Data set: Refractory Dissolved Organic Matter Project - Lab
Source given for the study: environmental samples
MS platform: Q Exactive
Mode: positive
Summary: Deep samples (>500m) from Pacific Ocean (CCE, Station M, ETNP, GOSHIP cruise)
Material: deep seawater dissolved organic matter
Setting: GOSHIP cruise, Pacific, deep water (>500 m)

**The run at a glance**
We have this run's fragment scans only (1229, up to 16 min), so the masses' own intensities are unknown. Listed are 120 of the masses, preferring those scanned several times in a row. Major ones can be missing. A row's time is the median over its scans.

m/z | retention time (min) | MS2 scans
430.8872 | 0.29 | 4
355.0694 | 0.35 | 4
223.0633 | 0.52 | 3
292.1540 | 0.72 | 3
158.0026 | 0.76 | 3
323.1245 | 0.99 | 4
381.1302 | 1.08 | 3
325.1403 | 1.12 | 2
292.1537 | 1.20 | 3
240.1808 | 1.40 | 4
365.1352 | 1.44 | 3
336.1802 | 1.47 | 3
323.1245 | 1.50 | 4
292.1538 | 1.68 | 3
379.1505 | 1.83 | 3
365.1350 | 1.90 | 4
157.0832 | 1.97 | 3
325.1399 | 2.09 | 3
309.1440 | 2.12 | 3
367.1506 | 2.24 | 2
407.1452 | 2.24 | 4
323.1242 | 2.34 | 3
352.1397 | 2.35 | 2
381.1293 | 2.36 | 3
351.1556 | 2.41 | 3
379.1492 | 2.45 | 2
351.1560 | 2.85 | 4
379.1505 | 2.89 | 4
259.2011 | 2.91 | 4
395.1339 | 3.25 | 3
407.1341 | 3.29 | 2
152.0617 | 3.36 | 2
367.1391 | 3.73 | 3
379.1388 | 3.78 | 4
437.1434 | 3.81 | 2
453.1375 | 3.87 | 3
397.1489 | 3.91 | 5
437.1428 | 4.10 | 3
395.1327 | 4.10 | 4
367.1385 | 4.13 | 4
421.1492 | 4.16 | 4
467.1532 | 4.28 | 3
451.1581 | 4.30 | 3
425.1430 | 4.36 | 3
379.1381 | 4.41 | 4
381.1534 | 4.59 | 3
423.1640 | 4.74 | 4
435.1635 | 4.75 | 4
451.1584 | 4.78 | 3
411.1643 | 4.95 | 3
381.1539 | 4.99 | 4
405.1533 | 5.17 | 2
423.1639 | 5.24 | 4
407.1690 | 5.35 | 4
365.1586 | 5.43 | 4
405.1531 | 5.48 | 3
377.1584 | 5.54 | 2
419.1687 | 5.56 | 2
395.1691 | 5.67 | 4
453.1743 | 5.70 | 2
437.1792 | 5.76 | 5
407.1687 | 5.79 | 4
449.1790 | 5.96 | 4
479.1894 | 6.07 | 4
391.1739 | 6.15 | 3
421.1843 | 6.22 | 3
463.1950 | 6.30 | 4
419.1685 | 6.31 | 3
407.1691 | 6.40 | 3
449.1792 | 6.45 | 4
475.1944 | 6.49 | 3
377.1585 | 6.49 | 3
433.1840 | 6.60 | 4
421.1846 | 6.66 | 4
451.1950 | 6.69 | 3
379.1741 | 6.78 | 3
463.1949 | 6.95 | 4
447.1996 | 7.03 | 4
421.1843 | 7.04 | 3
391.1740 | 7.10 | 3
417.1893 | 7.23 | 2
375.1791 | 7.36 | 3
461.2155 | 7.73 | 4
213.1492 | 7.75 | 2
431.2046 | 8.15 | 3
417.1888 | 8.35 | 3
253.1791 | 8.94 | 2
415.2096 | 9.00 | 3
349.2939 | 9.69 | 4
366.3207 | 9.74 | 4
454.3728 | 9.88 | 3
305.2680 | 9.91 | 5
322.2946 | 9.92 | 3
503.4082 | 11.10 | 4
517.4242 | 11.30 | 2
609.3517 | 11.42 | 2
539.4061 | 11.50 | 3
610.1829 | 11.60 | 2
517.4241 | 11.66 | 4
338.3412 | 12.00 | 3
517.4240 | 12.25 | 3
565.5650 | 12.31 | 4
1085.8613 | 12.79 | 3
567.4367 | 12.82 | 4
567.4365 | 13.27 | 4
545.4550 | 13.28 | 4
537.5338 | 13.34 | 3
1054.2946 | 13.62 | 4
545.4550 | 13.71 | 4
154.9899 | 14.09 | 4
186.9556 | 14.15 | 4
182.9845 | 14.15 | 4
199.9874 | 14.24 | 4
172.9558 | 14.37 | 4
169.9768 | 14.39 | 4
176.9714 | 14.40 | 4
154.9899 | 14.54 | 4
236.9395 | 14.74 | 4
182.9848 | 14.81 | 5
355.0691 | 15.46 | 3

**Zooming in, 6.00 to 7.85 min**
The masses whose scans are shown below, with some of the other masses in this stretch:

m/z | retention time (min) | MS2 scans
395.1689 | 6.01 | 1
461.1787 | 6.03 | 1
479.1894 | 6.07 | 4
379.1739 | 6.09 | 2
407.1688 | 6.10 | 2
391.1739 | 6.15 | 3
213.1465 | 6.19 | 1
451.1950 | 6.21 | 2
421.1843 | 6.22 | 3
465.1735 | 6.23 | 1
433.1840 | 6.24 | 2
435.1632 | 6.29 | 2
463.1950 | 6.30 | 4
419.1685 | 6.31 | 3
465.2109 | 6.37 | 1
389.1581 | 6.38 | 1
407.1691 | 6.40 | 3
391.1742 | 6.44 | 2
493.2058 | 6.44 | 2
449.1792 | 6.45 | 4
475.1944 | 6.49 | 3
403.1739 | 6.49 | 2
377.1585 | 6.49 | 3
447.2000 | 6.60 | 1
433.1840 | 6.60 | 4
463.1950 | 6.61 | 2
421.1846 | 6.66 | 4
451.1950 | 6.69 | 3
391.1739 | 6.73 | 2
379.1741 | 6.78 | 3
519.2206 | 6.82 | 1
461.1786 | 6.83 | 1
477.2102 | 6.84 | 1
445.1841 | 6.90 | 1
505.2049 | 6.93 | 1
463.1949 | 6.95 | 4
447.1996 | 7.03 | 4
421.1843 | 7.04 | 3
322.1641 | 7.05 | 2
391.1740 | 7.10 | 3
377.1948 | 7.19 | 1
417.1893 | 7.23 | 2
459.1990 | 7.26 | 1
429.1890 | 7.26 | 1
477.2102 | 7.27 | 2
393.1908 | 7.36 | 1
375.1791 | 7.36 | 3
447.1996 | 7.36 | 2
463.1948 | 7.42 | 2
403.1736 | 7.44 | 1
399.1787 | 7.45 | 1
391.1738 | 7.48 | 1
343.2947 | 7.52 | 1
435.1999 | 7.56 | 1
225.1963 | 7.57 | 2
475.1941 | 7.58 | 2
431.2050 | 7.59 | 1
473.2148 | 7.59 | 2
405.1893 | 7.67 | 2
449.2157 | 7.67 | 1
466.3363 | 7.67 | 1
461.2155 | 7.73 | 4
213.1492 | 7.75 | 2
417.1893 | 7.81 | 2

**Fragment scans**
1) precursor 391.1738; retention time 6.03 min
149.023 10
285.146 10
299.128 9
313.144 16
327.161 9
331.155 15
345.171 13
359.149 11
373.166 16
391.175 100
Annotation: Ion formula C21H27O7+; adduct and structure open. This scan alone may not settle the call.

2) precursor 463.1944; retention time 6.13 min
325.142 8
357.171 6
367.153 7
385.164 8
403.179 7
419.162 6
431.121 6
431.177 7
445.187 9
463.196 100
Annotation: Ion formula C24H31O9+; adduct and structure open. This scan alone may not settle the call.

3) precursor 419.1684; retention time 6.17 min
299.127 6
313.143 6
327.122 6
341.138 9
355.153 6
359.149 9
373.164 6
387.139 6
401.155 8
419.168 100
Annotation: Ion formula probably C22H27O8+.

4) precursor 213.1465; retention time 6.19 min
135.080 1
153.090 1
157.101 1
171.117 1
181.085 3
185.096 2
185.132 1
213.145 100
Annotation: Low-mass fragments fit 153.090 C9H13O2+.

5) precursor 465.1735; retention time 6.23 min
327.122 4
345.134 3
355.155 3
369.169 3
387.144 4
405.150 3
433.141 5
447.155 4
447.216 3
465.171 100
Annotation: Ion formula C23H29O10+; adduct and structure open. This scan alone may not settle the call.

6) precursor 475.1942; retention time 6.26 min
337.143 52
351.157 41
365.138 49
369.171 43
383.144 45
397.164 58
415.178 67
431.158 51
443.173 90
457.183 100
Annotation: Precursor loses H2O to 457.183.

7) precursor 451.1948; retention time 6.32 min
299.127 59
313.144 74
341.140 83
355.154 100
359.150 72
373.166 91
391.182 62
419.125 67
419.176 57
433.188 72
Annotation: Ion formula probably C23H31O9+. This scan alone may not settle the call.

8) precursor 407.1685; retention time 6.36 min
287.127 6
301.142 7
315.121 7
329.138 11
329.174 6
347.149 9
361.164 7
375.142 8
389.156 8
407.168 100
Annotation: Ion C21H27O8+, likely [M+H]+ of C21H26O8; structure open.
Peak assignments: 407.168 precursor; 375.142 C20H23O7+ loss of CH4O; 329.174 C20H25O4+ loss of CH2O4; 315.121 C18H19O5+ loss of C3H8O3; 301.142 C18H21O4+ loss of C3H6O4; 287.127 C17H19O4+ loss of C4H8O4

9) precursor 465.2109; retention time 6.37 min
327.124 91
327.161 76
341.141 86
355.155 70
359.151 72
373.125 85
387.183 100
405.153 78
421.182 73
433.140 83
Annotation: Ion formula probably C24H33O9+. This ion alone may not settle the call.

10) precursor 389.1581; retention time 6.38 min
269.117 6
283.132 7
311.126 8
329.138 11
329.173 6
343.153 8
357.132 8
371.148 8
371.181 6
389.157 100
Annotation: Comes out with scan 8, and together they fit one molecule, C21H26O8, as [M+H]+ there and [M+H-H2O]+ here. The ion is then C21H25O7+.
Peak assignments: 389.157 precursor; 371.148 C21H23O6+ loss of H2O; 357.132 C20H21O6+ loss of CH4O; 343.153 C20H23O5+ loss of CH2O2; 329.138 C19H21O5+ loss of C2H4O2; 311.126 C19H19O4+ loss of C2H6O3; 283.132 C18H19O3+ loss of C3H6O4; 269.117 C17H17O3+ loss of C4H8O4

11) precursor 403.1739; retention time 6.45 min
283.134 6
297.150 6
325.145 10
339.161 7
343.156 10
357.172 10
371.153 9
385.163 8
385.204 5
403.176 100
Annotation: Precursor loses H2O to 385.163.

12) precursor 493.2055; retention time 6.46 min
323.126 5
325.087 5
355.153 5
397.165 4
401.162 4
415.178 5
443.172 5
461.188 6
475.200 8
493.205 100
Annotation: Ion formula C25H33O10+; adduct and structure open. This scan alone may not settle the call.

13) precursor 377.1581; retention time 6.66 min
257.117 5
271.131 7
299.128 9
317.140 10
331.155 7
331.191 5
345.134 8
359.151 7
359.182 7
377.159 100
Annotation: Ion formula probably C20H25O7+. This ion alone may not settle the call.

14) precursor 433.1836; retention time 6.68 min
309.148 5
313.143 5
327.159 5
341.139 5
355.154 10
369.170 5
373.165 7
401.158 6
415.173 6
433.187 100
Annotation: Precursor loses H2O to 415.173.

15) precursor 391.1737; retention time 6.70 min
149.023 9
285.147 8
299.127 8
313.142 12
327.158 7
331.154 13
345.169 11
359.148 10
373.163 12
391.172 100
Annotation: Ion C21H27O7+, likely [M+H]+ of C21H26O7; structure open.
Peak assignments: 391.172 precursor; 373.163 C21H25O6+ loss of H2O; 345.169 C20H25O5+ loss of CH2O2; 327.158 C20H23O4+ loss of CH2O2 + H2O; 313.142 C19H21O4+ loss of C2H6O3; 299.127 C18H19O4+ loss of C3H8O3; 285.147 C18H21O3+ loss of C3H6O4; 149.023 C8H5O3+

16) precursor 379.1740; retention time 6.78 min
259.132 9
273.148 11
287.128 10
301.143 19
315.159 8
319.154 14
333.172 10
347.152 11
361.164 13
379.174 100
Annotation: Ion C20H27O7+, likely [M+H]+ of C20H26O7; structure open.

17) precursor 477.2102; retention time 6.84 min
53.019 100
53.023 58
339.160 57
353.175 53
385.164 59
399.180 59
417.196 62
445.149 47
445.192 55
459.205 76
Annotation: Ion formula C25H33O9+; adduct and structure open. This scan alone may not settle the call.

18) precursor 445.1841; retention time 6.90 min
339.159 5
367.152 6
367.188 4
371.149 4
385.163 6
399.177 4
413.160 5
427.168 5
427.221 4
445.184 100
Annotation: Ion formula probably C24H29O8+. This ion alone may not settle the call.

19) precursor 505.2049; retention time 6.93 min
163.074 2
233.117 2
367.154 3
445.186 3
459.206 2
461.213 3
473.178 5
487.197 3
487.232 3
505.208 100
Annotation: Ion formula probably C26H33O10+.

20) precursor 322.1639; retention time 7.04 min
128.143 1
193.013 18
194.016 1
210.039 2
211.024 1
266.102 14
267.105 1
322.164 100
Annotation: Ion C17H24NO5+, likely [M+H]+ of C17H23NO5; structure open.
Peak assignments: 322.164 precursor; 266.102 C13H16NO5+ loss of C4H8; 210.039 C9H8NO5+ loss of C8H16; 193.013 C9H5O5+ loss of C8H19N; 128.143 C8H18N+ loss of C9H6O5
Structure candidates for C17H23NO5 [M+H]+, most likely first: CCCCN(CCCC)C(=O)c1cc(C(=O)O)cc(C(=O)O)c1 (in silico) (16%); none of these (84%)

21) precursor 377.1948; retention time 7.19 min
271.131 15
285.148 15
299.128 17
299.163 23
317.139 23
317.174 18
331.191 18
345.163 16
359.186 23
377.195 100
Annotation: Ion C21H29O6+, likely [M+H]+ of C21H28O6; structure open.

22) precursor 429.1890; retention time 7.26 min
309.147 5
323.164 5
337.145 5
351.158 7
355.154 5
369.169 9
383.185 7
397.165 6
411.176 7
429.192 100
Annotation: Unassigned.

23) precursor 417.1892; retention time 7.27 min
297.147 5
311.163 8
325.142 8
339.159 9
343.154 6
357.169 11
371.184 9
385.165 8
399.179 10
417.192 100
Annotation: Precursor loses H2O to 399.179.

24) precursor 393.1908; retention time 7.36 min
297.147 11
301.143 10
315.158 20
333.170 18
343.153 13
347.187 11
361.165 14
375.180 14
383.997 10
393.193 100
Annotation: Precursor loses H2O to 375.180. Formula candidates: C22H25N4O3+ 0.82. Top candidate: [M+H]+ of C22H24N4O3. Assuming C22H25N4O3+: assigned ions: 375.180 C22H23N4O2+, 361.165 C21H21N4O2+, 343.153 C21H19N4O+, 315.158 C20H19N4+, 301.143 C19H17N4+, 297.147 C19H21O3+.

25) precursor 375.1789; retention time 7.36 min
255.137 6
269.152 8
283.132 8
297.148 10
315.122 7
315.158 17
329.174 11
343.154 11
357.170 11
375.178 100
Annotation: Ion C21H27O6+, likely [M+H]+ of C21H26O6; structure open.
Peak assignments: 375.178 precursor; 329.174 C20H25O4+ loss of CH2O2; 315.158 C19H23O4+ loss of C2H4O2; 297.148 C19H21O3+ loss of C2H6O3; 283.132 C18H19O3+ loss of C3H8O3; 269.152 C18H21O2+ loss of C3H6O4; 255.137 C17H19O2+ loss of C4H8O4

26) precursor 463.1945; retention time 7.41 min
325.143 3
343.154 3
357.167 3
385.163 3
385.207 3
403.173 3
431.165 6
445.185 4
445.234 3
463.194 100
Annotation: Ion formula probably C24H31O9+.

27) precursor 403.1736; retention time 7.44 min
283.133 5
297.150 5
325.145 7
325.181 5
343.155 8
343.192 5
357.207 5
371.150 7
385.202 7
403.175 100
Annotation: Likely metal adduct ion.

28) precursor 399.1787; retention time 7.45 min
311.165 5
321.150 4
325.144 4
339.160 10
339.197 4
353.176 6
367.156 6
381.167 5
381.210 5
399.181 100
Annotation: Precursor loses H2O to 381.167.

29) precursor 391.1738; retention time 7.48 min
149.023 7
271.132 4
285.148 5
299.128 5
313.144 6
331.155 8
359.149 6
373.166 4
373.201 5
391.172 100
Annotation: Ion formula C21H27O7+; adduct and structure open. This scan alone may not settle the call.

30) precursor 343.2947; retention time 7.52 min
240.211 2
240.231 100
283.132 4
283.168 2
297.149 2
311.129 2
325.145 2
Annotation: Ion formula C19H39N2O3+; adduct and structure open. Class: Carboxylic acids and derivatives. This scan alone may not settle the call.
Peak assignments: 240.231 C15H30NO+ loss of C4H9NO2

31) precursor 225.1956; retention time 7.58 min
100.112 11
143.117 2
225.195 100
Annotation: C13H24N2O, seen as [M+H]+; assigned to Dicyclohexylurea, O=C(NC1CCCCC1)NC1CCCCC1. Class: Organic carbonic acids and derivatives.
Peak assignments: 225.195 precursor; 143.117 C7H15N2O+ from *NC(=O)NC1CCCCC1; 100.112 C6H14N+ from *NC1CCCCC1
Structure candidates for C13H24N2O [M+H]+, most likely first: Dicyclohexylurea, O=C(NC1CCCCC1)NC1CCCCC1 (94%); none of these (6%)

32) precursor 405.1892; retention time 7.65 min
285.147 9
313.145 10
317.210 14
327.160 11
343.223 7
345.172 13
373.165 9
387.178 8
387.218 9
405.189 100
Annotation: Ion formula C22H29O7+; adduct and structure open. This scan alone may not settle the call.

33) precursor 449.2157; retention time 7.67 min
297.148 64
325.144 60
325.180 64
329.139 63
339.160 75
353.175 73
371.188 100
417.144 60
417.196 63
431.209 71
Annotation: Ion formula C24H33O8+; adduct and structure open. This scan alone may not settle the call.

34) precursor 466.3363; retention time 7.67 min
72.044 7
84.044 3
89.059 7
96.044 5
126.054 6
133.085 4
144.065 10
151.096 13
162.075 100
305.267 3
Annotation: Level 4: C23H48NO8+.
Peak assignments: 162.075 C6H12NO4+; 151.096 C6H15O4+; 133.085 C6H13O3+; 89.059 C4H9O2+

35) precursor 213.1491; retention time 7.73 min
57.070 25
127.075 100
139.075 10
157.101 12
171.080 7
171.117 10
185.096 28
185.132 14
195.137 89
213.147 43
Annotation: Precursor loses H2O to 195.137. Low-mass fragments fit 157.101 C12H13+, 139.075 C8H11O2+, 127.075 C7H11O2+.

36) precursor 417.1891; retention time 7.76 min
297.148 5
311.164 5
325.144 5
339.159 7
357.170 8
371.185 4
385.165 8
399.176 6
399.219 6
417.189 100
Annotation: Ion formula probably C23H29O7+. This scan alone may not settle the call.

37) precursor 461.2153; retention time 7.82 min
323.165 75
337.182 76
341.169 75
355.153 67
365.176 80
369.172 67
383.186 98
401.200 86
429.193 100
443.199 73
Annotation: Ion formula probably C25H33O8+. This scan alone may not settle the call.

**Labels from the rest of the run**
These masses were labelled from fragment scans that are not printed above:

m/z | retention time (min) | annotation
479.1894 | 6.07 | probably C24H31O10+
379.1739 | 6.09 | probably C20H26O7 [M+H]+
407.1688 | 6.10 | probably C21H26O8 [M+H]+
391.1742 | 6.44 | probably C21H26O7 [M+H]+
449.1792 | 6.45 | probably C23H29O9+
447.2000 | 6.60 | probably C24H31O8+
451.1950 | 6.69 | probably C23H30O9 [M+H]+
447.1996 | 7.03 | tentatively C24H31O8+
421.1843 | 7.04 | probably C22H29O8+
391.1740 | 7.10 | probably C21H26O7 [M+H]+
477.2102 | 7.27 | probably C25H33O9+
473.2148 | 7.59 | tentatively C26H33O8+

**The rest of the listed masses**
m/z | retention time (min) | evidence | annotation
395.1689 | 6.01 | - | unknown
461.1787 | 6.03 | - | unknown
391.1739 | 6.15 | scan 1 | probably C21H27O7+
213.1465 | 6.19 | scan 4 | unknown
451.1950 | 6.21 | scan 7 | tentatively C23H31O9+
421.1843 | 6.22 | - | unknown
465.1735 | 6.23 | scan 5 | probably C23H29O10+
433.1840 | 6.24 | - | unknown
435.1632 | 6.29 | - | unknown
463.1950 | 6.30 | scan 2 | probably C24H31O9+
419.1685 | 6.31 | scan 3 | tentatively C22H27O8+
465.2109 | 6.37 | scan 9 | tentatively C24H33O9+
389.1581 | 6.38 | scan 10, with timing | probably [M+H-H2O]+ of the molecule that gives 407.1691 (C21H26O8)
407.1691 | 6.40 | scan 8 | probably C21H26O8 [M+H]+
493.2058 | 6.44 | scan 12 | probably C25H33O10+
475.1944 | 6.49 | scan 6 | unknown
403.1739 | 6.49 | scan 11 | unknown
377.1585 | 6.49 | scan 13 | tentatively C20H25O7+
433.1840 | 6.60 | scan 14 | unknown
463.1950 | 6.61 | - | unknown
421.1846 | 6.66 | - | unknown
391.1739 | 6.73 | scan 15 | probably C21H26O7 [M+H]+
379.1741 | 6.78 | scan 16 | probably C20H26O7 [M+H]+
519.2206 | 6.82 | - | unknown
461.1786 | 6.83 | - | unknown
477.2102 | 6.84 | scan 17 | probably C25H33O9+
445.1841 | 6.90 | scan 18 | tentatively C24H29O8+
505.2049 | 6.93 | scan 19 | tentatively C26H33O10+
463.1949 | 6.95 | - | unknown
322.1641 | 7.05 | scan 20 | probably C17H23NO5 [M+H]+
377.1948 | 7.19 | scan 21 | probably C21H28O6 [M+H]+
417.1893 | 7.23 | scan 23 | unknown
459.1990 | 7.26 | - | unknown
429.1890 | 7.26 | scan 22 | unknown
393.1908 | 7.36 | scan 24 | unknown
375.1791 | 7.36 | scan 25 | probably C21H26O6 [M+H]+
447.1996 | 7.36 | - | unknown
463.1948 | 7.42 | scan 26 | tentatively C24H31O9+
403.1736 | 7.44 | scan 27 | probably a metal adduct ion
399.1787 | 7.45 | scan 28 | unknown
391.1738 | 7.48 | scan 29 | probably C21H27O7+
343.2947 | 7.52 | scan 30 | probably C19H39N2O3+
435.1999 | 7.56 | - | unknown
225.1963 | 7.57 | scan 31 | Dicyclohexylurea, C13H24N2O [M+H]+, usually a lab contaminant
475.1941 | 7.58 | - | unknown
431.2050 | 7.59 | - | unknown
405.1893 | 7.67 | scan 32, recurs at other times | probably C22H29O7+ (perhaps background, or a peak's tail)
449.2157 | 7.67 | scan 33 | probably C24H33O8+
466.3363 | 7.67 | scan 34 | C23H48NO8+
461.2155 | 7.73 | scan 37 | tentatively C25H33O8+
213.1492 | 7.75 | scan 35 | unknown
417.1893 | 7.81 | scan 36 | tentatively C23H29O7+

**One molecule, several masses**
- At 6.40 min, 2 masses probably come from one molecule, C21H26O8: 407.1691 [M+H]+ and 389.1581 [M+H-H2O]+.